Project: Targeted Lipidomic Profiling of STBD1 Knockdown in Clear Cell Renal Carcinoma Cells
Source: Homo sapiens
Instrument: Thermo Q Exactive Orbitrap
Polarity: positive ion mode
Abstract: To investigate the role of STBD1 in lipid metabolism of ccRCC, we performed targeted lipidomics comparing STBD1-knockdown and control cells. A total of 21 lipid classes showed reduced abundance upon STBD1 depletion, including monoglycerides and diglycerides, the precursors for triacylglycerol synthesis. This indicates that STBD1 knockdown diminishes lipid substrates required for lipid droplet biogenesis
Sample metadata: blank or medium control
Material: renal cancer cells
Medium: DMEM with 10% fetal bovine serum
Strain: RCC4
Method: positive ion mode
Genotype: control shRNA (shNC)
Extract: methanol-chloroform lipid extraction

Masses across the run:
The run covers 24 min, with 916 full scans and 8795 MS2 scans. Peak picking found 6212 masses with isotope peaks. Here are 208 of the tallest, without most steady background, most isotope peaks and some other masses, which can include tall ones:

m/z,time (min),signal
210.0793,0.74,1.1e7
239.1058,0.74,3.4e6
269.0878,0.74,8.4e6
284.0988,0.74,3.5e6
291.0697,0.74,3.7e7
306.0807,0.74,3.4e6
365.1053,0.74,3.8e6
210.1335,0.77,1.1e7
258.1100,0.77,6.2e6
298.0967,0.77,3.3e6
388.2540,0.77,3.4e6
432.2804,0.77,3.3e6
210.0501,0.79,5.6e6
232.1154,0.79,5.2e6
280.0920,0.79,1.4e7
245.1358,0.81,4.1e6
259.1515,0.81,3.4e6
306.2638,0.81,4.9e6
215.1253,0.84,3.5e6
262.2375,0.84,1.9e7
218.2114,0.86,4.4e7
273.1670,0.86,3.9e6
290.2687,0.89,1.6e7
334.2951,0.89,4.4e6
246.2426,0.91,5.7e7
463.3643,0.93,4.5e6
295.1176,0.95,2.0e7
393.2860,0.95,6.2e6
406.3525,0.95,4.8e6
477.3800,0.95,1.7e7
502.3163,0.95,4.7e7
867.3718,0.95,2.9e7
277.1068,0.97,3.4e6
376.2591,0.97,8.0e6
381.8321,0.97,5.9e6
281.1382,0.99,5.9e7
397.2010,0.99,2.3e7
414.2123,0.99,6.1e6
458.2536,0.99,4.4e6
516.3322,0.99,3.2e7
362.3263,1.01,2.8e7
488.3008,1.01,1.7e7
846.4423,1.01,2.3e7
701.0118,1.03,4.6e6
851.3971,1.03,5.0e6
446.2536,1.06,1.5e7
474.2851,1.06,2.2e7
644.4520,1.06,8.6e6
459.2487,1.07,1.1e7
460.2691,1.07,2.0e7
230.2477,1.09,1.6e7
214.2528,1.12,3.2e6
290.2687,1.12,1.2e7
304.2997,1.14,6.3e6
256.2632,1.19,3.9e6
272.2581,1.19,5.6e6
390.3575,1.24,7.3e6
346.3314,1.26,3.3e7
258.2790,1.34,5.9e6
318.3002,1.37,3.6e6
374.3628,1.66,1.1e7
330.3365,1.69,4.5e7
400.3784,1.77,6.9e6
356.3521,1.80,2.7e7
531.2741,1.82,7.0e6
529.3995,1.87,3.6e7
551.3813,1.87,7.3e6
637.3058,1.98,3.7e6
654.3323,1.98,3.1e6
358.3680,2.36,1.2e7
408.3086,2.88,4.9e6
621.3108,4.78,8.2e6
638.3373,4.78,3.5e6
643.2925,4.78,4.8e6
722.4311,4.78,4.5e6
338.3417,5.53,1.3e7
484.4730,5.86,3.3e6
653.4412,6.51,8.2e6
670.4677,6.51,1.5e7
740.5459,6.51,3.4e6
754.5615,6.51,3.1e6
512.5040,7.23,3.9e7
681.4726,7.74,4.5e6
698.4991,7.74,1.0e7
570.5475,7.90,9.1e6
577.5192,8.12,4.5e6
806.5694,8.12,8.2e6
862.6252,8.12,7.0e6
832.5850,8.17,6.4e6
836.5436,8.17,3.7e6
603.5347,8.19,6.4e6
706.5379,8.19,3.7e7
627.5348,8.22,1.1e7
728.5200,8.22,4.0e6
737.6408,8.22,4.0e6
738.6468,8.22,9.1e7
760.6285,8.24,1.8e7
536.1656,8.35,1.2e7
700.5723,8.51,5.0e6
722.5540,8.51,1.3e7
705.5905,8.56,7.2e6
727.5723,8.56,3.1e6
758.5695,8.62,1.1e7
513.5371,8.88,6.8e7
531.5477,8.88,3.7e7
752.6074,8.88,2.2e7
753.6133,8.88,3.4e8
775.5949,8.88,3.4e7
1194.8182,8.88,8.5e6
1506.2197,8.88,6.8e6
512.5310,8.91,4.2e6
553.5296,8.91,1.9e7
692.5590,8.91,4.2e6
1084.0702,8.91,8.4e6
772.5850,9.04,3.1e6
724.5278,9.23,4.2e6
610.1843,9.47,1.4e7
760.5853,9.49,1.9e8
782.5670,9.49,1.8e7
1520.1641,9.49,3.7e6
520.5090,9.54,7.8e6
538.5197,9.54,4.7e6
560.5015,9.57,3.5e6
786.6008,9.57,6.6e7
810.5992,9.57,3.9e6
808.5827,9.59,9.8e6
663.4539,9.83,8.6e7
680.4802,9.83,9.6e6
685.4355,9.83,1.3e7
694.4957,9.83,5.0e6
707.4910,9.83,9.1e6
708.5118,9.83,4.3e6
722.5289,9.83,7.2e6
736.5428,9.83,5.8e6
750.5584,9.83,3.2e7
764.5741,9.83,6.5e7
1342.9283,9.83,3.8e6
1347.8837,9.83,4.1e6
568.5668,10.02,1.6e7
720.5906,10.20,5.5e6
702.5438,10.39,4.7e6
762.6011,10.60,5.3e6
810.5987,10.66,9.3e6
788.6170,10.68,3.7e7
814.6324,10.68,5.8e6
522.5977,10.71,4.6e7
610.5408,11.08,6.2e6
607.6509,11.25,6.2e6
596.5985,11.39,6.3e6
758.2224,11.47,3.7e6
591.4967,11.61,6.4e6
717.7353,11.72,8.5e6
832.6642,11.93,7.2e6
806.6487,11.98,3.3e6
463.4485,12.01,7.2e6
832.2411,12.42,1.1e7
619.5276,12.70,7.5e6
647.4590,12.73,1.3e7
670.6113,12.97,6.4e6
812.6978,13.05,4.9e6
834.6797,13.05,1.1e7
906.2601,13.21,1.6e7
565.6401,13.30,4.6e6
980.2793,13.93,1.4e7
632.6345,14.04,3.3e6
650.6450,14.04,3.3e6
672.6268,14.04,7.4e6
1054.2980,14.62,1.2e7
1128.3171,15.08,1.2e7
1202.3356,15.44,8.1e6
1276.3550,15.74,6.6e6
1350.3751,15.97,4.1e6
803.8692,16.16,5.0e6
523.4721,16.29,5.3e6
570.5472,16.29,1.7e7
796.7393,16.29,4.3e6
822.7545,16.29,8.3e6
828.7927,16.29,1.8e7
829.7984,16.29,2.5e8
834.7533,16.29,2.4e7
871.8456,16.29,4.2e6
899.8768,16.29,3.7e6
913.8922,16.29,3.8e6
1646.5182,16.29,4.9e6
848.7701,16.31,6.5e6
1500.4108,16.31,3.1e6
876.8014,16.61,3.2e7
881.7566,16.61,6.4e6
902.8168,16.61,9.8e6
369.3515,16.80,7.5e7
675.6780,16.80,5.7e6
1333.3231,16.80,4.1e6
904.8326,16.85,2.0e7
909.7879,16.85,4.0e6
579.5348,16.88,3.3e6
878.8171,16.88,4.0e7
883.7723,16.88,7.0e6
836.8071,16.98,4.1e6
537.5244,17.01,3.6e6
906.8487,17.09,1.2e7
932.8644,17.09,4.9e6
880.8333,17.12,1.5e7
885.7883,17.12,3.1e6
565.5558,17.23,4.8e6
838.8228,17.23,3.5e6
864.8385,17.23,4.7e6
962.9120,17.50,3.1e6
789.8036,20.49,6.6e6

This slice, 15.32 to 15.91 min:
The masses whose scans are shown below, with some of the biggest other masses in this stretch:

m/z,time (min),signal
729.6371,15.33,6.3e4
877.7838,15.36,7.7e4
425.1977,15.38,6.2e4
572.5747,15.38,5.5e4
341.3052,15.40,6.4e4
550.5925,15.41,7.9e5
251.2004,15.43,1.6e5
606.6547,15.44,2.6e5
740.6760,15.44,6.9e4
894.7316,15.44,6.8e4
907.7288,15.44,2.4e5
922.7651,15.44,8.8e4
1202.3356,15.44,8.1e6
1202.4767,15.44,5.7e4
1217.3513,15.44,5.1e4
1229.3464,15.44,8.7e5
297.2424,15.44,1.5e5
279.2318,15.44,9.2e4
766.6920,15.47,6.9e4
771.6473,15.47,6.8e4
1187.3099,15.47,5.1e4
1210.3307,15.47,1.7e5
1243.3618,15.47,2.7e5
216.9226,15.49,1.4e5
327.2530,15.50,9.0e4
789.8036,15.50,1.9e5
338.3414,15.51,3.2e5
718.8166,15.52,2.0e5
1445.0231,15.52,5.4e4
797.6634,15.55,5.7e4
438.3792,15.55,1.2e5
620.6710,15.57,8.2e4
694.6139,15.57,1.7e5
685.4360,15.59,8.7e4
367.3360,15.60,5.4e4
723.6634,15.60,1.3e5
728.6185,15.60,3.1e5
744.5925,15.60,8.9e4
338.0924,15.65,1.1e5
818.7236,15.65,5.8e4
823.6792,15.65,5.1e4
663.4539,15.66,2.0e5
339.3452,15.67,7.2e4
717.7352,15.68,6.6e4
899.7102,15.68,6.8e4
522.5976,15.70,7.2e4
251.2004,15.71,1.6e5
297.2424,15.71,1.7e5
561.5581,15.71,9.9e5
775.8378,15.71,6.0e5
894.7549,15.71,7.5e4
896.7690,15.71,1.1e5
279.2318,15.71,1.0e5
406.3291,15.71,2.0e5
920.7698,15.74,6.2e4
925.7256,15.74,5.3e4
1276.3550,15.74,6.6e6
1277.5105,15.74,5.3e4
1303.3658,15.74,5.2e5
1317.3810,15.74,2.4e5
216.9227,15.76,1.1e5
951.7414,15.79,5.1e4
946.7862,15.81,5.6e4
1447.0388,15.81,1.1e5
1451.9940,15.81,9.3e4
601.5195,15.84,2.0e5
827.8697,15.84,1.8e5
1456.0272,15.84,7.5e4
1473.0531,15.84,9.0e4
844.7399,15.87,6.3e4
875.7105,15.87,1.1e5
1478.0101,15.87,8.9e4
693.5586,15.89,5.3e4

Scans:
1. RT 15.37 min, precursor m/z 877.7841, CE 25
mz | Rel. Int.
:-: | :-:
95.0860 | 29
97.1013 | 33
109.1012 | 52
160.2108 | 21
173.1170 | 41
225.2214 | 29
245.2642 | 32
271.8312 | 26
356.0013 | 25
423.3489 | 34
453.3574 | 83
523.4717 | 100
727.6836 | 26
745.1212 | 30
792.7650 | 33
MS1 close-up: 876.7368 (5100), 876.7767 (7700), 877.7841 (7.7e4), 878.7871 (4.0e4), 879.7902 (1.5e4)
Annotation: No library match. Formula: undetermined. Small ions: 109.1012 C8H13+, 97.1013 C7H13+, 95.0860 C7H11+.

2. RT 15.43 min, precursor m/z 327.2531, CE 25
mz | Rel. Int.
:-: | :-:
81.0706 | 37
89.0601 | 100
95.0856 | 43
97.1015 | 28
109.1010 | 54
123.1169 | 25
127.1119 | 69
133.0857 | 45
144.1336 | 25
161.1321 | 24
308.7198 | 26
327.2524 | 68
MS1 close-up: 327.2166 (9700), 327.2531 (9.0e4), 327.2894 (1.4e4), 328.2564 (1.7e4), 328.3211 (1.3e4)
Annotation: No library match. Formula: undetermined. Small ions: 123.1169 C9H15+, 97.1015 C7H13+, 95.0856 C7H11+, 89.0601 C4H9O2+, 81.0706 C6H9+. Commonly read as 89.0601 (polyethylene glycol unit), though other structures fit.

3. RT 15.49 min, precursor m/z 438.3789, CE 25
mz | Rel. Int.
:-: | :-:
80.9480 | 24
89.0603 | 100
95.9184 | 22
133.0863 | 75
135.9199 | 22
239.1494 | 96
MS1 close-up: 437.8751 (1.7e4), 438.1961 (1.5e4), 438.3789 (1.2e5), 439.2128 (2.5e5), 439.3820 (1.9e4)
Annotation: Likely formula C23H48O6 ([M+NH4]+, ion C23H52NO6+). Likely class: Organooxygen compounds.
Peaks: 239.1494: C10H23O6+ loss of C13H29N
Ranked candidates for C23H48O6 [M+NH4]+: 2-[2-[2-[2-(2-tridecoxyethoxy)ethoxy]ethoxy]ethoxy]ethanol, CCCCCCCCCCCCCOCCOCCOCCOCCOCCO (0.13); CCCCCCCCCCCC(C)OCCOCCOCCOCCOCCO (in silico) (0.08); CCCCCCCC(CCCCC)OCCOCCOCCOCCOCCO (0.03); something else (0.76)

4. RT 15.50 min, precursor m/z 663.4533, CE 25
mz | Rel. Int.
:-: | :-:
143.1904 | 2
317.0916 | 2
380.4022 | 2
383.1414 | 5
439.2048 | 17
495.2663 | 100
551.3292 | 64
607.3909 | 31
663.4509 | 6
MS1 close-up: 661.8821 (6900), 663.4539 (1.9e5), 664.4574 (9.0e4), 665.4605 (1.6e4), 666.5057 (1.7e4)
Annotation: Likely Tris(2,4-di-tert-butylphenyl)phosphate, CC(C)(C)c1ccc(OP(=O)(Oc2ccc(C(C)(C)C)cc2C(C)(C)C)Oc2ccc(C(C)(C)C)cc2C(C)(C)C)c(C(C)(C)C)c1 (C42H63O4P, [M+H]+).

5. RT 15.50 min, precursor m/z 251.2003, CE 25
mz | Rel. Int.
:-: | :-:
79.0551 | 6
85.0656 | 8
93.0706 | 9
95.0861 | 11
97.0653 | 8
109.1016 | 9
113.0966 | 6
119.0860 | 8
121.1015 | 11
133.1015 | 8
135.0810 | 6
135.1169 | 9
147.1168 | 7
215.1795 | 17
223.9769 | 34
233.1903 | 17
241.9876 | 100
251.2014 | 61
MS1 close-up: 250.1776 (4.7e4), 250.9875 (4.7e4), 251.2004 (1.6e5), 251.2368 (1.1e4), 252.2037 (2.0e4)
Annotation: Composition C16H27O2+; not identified further.

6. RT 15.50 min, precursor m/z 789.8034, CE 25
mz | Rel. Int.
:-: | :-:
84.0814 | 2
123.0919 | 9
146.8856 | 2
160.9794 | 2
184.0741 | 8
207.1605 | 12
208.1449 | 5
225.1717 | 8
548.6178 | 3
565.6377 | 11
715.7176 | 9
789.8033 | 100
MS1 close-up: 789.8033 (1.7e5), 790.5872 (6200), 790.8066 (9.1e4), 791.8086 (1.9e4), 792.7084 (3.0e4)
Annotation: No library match. Formula: undetermined. Small ions: 123.0919 C7H11N2+, 84.0814 C5H10N+. Commonly read as 84.0814 (lysine or pipecolate immonium), though other structures fit.

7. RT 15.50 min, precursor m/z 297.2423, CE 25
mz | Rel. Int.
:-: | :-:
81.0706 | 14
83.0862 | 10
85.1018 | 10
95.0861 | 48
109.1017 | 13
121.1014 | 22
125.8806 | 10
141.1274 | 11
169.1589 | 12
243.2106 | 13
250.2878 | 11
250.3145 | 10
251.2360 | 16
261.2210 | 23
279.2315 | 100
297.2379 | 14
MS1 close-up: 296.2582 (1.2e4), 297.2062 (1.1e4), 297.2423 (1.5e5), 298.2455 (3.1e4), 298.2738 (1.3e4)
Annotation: Composition C18H33O3+; not identified further. Another ion of the same compound would help confirm this.

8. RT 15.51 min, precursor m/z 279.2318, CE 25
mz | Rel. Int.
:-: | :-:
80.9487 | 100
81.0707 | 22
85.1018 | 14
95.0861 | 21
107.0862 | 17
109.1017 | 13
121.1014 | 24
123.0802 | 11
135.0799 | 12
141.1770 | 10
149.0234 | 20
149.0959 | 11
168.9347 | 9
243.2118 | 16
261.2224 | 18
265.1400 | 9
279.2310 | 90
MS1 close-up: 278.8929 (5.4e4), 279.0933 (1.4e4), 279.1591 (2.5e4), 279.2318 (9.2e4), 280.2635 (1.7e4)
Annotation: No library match. Formula: undetermined. Small ions: 121.1014 C9H13+, 109.1017 C8H13+, 107.0862 C8H11+, 95.0861 C7H11+, 85.1018 C6H13+, 81.0707 C6H9+. The spectrum may be mixed.

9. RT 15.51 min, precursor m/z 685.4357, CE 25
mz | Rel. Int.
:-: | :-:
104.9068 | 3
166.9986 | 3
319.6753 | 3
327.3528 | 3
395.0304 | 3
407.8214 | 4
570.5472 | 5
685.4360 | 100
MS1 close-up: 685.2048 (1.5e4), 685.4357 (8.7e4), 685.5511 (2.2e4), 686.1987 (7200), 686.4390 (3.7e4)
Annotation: Composition C42H63NaO4P+; not identified further. Another ion of the same compound would help confirm this.

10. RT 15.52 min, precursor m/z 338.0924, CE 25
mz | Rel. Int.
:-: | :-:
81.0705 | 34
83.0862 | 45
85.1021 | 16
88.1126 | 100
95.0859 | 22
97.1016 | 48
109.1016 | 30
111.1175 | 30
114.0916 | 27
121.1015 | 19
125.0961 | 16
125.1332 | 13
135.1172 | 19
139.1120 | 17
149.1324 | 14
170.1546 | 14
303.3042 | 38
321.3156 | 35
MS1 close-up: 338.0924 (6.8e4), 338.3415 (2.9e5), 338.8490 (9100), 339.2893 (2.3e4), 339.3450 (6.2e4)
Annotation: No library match. Formula: undetermined. Small ions: 170.1546 C10H20NO+, 139.1120 C9H15O+, 135.1172 C10H15+, 125.1332 C9H17+, 121.1015 C9H13+, 114.0916 C6H12NO+, 111.1175 C8H15+, 109.1016 C8H13+, 97.1016 C7H13+, 95.0859 C7H11+, 88.1126 C5H14N+, 85.1021 C6H13+, 83.0862 C6H11+, 81.0705 C6H9+. The spectrum may be mixed.

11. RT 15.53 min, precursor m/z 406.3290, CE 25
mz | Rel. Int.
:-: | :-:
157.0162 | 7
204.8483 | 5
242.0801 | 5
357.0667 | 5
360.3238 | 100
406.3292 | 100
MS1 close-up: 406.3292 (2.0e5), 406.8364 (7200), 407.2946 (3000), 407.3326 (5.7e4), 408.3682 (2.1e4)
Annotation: Best ion formula, uncertain: C23H45NNaO3+. This scan alone may not settle the call.

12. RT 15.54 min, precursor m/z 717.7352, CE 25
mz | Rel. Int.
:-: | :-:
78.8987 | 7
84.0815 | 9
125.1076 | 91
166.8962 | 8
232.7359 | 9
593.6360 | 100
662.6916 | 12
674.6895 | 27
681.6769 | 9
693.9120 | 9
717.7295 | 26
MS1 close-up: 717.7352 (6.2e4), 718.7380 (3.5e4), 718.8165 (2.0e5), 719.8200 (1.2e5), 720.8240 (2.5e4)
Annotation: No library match. Ranked ion formulas (unconfirmed): C46H93N4O+, score 0.15. Small ions: 125.1076 C7H13N2+, 84.0815 C5H10N+.

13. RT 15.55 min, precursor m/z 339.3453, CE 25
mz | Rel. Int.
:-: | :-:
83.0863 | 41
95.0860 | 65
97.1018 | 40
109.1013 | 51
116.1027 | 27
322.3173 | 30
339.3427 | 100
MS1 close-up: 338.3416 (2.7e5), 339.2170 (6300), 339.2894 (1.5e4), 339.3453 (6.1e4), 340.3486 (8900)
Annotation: Composition C22H44NO+; not identified further. Likely class: Fatty Acyls. The selected precursor is its M+1 isotope peak.

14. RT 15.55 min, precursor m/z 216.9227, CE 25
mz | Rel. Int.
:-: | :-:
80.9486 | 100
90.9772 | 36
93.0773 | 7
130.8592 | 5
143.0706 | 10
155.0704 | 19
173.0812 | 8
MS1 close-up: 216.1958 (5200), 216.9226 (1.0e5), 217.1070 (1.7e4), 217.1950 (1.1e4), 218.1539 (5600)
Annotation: Likely salt cluster ion: C2H2O4ClNa4+.

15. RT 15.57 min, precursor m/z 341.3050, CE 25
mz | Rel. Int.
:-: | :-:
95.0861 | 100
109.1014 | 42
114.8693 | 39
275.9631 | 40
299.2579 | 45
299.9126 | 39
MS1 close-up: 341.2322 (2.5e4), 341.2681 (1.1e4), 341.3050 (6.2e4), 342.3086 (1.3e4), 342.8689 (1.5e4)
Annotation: Best ion formula, uncertain: C21H41O3+.

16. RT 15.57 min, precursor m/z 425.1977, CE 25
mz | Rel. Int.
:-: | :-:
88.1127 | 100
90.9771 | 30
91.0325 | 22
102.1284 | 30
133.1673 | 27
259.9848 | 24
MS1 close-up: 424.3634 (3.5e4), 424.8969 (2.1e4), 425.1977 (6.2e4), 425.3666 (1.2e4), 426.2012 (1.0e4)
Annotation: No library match. Formula: undetermined. Small ions: 102.1284 C6H16N+, 88.1127 C5H14N+.

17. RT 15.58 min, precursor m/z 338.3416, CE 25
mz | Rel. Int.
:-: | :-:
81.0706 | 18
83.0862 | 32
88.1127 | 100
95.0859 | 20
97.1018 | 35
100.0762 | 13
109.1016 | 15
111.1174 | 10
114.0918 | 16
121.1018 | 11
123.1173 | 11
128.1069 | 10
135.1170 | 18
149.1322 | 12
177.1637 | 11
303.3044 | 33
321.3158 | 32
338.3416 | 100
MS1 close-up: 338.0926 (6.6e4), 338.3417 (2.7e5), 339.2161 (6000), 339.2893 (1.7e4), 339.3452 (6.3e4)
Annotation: Likely formula C22H43NO ([M+H]+, ion C22H44NO+). Likely class: Fatty Acyls.
Peaks: 338.3416: precursor; 321.3158: C22H41O+ loss of NH3; 135.1170: C10H15+; 128.1069: C7H14NO+; 123.1173: C9H15+; 121.1018: C9H13+; 114.0918: C6H12NO+; 111.1174: C8H15+; 109.1016: C8H13+; 100.0762: C5H10NO+; 97.1018: C7H13+; 95.0859: C7H11+; 88.1127: C5H14N+; 83.0862: C6H11+; 81.0706: C6H9+

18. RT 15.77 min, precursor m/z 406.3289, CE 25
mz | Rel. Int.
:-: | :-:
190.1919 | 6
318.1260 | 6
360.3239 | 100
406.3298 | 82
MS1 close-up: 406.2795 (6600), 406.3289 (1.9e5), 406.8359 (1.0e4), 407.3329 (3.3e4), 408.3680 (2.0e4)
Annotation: Best ion formula, uncertain: C23H45NNaO3+. This scan alone may not settle the call.

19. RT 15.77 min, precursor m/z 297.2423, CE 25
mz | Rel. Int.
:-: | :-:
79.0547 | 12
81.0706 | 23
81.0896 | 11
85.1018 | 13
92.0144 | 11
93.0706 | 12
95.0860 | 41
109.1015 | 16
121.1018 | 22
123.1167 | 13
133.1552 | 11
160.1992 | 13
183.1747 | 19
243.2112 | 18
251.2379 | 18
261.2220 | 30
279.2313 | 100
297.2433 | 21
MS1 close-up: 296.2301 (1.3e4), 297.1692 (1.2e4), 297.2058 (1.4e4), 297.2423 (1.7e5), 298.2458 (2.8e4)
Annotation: Composition C18H33O3+; not identified further.
Peaks: 297.2433: precursor; 261.2220: C18H29O+ loss of 2 H2O; 251.2379: C17H31O+ loss of CH2O2; 243.2112: C18H27+ loss of 3 H2O; 183.1747: C12H23O+ loss of C6H10O2; 123.1167: C9H15+ loss of C9H18O3; 121.1018: C9H13+ loss of C9H20O3; 109.1015: C8H13+ loss of C10H20O3; 95.0860: C7H11+; 93.0706: C7H9+; 85.1018: C6H13+; 81.0706: C6H9+; 79.0547: C6H7+

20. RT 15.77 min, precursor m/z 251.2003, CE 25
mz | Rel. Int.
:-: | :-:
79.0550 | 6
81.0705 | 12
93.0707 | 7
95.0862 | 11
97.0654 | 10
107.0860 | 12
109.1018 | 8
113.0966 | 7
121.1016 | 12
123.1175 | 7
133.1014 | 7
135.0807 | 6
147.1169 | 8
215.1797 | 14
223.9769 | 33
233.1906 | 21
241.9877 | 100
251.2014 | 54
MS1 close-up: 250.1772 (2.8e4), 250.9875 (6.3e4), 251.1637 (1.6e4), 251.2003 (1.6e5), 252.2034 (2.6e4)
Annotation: Composition C16H27O2+; not identified further.

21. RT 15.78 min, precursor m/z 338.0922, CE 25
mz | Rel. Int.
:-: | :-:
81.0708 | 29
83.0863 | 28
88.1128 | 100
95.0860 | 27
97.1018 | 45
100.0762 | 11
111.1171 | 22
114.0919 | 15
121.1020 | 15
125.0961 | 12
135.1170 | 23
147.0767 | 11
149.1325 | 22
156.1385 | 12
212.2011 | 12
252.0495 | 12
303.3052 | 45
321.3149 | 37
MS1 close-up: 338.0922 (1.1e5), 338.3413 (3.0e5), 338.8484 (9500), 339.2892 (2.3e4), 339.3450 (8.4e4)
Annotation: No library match. Formula: undetermined. Small ions: 147.0767 C5H11N2O3+, 135.1170 C10H15+, 121.1020 C9H13+, 114.0919 C6H12NO+, 111.1171 C8H15+, 100.0762 C5H10NO+, 97.1018 C7H13+, 95.0860 C7H11+, 88.1128 C5H14N+, 83.0863 C6H11+, 81.0708 C6H9+. The spectrum may be mixed.

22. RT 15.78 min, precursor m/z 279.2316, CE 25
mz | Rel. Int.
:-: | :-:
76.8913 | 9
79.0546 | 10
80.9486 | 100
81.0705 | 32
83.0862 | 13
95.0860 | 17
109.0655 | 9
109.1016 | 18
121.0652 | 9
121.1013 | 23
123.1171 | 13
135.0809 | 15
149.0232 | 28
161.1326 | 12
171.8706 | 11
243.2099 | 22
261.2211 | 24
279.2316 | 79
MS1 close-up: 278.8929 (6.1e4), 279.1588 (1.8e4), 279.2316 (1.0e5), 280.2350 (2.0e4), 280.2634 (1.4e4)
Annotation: Composition C18H31O2+; not identified further.

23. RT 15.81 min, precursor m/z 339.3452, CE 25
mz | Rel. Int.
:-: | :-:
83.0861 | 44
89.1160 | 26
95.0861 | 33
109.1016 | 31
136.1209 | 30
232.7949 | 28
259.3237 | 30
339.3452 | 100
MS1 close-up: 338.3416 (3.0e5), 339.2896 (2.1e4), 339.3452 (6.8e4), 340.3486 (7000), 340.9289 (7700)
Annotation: Composition C22H44NO+; not identified further. The selected precursor is its M+1 isotope peak.

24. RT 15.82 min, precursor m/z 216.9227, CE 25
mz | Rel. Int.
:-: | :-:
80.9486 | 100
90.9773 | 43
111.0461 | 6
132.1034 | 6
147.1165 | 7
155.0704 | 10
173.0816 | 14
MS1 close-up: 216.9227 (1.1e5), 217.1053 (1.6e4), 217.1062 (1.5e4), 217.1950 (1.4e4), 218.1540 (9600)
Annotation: Likely salt cluster ion: C2H2O4ClNa4+.

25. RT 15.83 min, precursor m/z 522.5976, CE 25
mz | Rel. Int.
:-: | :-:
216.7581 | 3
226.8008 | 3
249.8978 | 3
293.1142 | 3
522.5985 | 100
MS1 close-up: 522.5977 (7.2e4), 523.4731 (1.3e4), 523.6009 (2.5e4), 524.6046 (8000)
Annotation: Best ion formula, uncertain: C36H76N+.

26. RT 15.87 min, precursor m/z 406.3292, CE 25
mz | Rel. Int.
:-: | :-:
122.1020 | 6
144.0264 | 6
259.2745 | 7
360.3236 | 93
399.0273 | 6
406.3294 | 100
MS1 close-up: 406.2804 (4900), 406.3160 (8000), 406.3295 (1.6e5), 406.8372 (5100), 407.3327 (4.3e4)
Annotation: Best ion formula, uncertain: C23H45NNaO3+. This scan alone may not settle the call.

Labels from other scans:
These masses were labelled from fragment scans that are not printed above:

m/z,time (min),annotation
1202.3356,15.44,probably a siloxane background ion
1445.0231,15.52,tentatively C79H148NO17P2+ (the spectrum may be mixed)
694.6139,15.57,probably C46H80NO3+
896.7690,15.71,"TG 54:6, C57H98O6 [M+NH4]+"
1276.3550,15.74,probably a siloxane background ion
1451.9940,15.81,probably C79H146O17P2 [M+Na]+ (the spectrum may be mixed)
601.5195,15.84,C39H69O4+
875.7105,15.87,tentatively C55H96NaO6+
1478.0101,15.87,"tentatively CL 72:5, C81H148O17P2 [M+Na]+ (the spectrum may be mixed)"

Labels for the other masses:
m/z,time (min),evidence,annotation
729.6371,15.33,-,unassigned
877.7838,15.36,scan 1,unassigned
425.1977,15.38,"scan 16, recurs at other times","unassigned (perhaps background, or a peak's tail)"
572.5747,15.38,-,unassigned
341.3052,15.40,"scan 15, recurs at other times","tentatively C21H41O3+ (perhaps background, or a peak's tail)"
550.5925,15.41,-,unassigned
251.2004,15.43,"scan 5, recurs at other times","probably C16H27O2+ (perhaps background, or a peak's tail)"
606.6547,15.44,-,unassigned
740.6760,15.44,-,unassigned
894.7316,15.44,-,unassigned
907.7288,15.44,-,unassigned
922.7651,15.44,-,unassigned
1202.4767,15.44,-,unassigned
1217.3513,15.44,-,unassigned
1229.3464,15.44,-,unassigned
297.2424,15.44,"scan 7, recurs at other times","probably C18H33O3+ (perhaps background, or a peak's tail)"
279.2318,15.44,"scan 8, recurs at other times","unassigned (perhaps background, or a peak's tail)"
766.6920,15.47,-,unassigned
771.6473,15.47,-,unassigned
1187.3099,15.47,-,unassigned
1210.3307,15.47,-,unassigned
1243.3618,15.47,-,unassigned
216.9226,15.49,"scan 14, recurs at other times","probably a salt cluster ion (perhaps background, or a peak's tail)"
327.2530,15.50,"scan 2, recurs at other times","unassigned (perhaps background, or a peak's tail)"
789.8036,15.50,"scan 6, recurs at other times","unassigned (perhaps background, or a peak's tail)"
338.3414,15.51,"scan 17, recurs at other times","probably C22H43NO [M+H]+ (perhaps background, or a peak's tail)"
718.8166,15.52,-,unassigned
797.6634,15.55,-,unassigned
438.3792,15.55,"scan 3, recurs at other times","probably C23H48O6 [M+NH4]+ (perhaps background, or a peak's tail)"
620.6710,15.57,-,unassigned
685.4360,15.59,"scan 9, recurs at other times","probably C42H63NaO4P+ (perhaps background, or a peak's tail)"
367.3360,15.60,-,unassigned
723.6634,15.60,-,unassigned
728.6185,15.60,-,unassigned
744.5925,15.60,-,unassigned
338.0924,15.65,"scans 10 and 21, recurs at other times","unassigned (perhaps background, or a peak's tail)"
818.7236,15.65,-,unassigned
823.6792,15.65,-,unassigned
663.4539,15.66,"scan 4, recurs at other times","likely Tris(2,4-di-tert-butylphenyl)phosphate, C42H63O4P [M+H]+, usually a lab contaminant (perhaps background, or a peak's tail)"
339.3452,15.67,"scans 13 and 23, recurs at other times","perhaps an isotope peak of C22H44NO+ (perhaps background, or a peak's tail)"
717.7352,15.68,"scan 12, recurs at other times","unassigned (perhaps background, or a peak's tail)"
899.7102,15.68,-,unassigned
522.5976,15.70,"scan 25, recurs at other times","tentatively C36H76N+ (perhaps background, or a peak's tail)"
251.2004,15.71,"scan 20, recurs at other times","probably C16H27O2+ (perhaps background, or a peak's tail)"
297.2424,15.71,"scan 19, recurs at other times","C18H33O3+ (perhaps background, or a peak's tail)"
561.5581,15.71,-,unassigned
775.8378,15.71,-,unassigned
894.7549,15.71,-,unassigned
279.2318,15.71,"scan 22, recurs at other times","probably C18H31O2+ (perhaps background, or a peak's tail)"
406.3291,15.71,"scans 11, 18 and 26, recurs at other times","tentatively C23H45NNaO3+ (perhaps background, or a peak's tail)"
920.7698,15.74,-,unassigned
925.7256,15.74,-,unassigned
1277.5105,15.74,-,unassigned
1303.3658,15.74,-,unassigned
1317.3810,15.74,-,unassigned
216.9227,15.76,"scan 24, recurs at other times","probably a salt cluster ion (perhaps background, or a peak's tail)"
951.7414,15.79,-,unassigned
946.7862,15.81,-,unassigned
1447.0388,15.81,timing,probably [M+NH4]+ of the molecule that gives 1451.9940 (C79H146O17P2)
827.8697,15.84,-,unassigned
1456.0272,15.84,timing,probably [M+H]+ of the molecule that gives 1478.0101 (tentatively CL 72:5)
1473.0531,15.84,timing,probably [M+NH4]+ of the molecule that gives 1478.0101 (tentatively CL 72:5)
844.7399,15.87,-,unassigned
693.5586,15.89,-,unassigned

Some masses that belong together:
- At 15.81 min, 2 masses probably come from one molecule, C79H146O17P2: 1451.9940 [M+Na]+ and 1447.0388 [M+NH4]+.
- At 15.87 min, 3 masses probably come from one molecule, tentatively CL 72:5 (C81H148O17P2): 1478.0101 [M+Na]+, 1456.0272 [M+H]+ and 1473.0531 [M+NH4]+.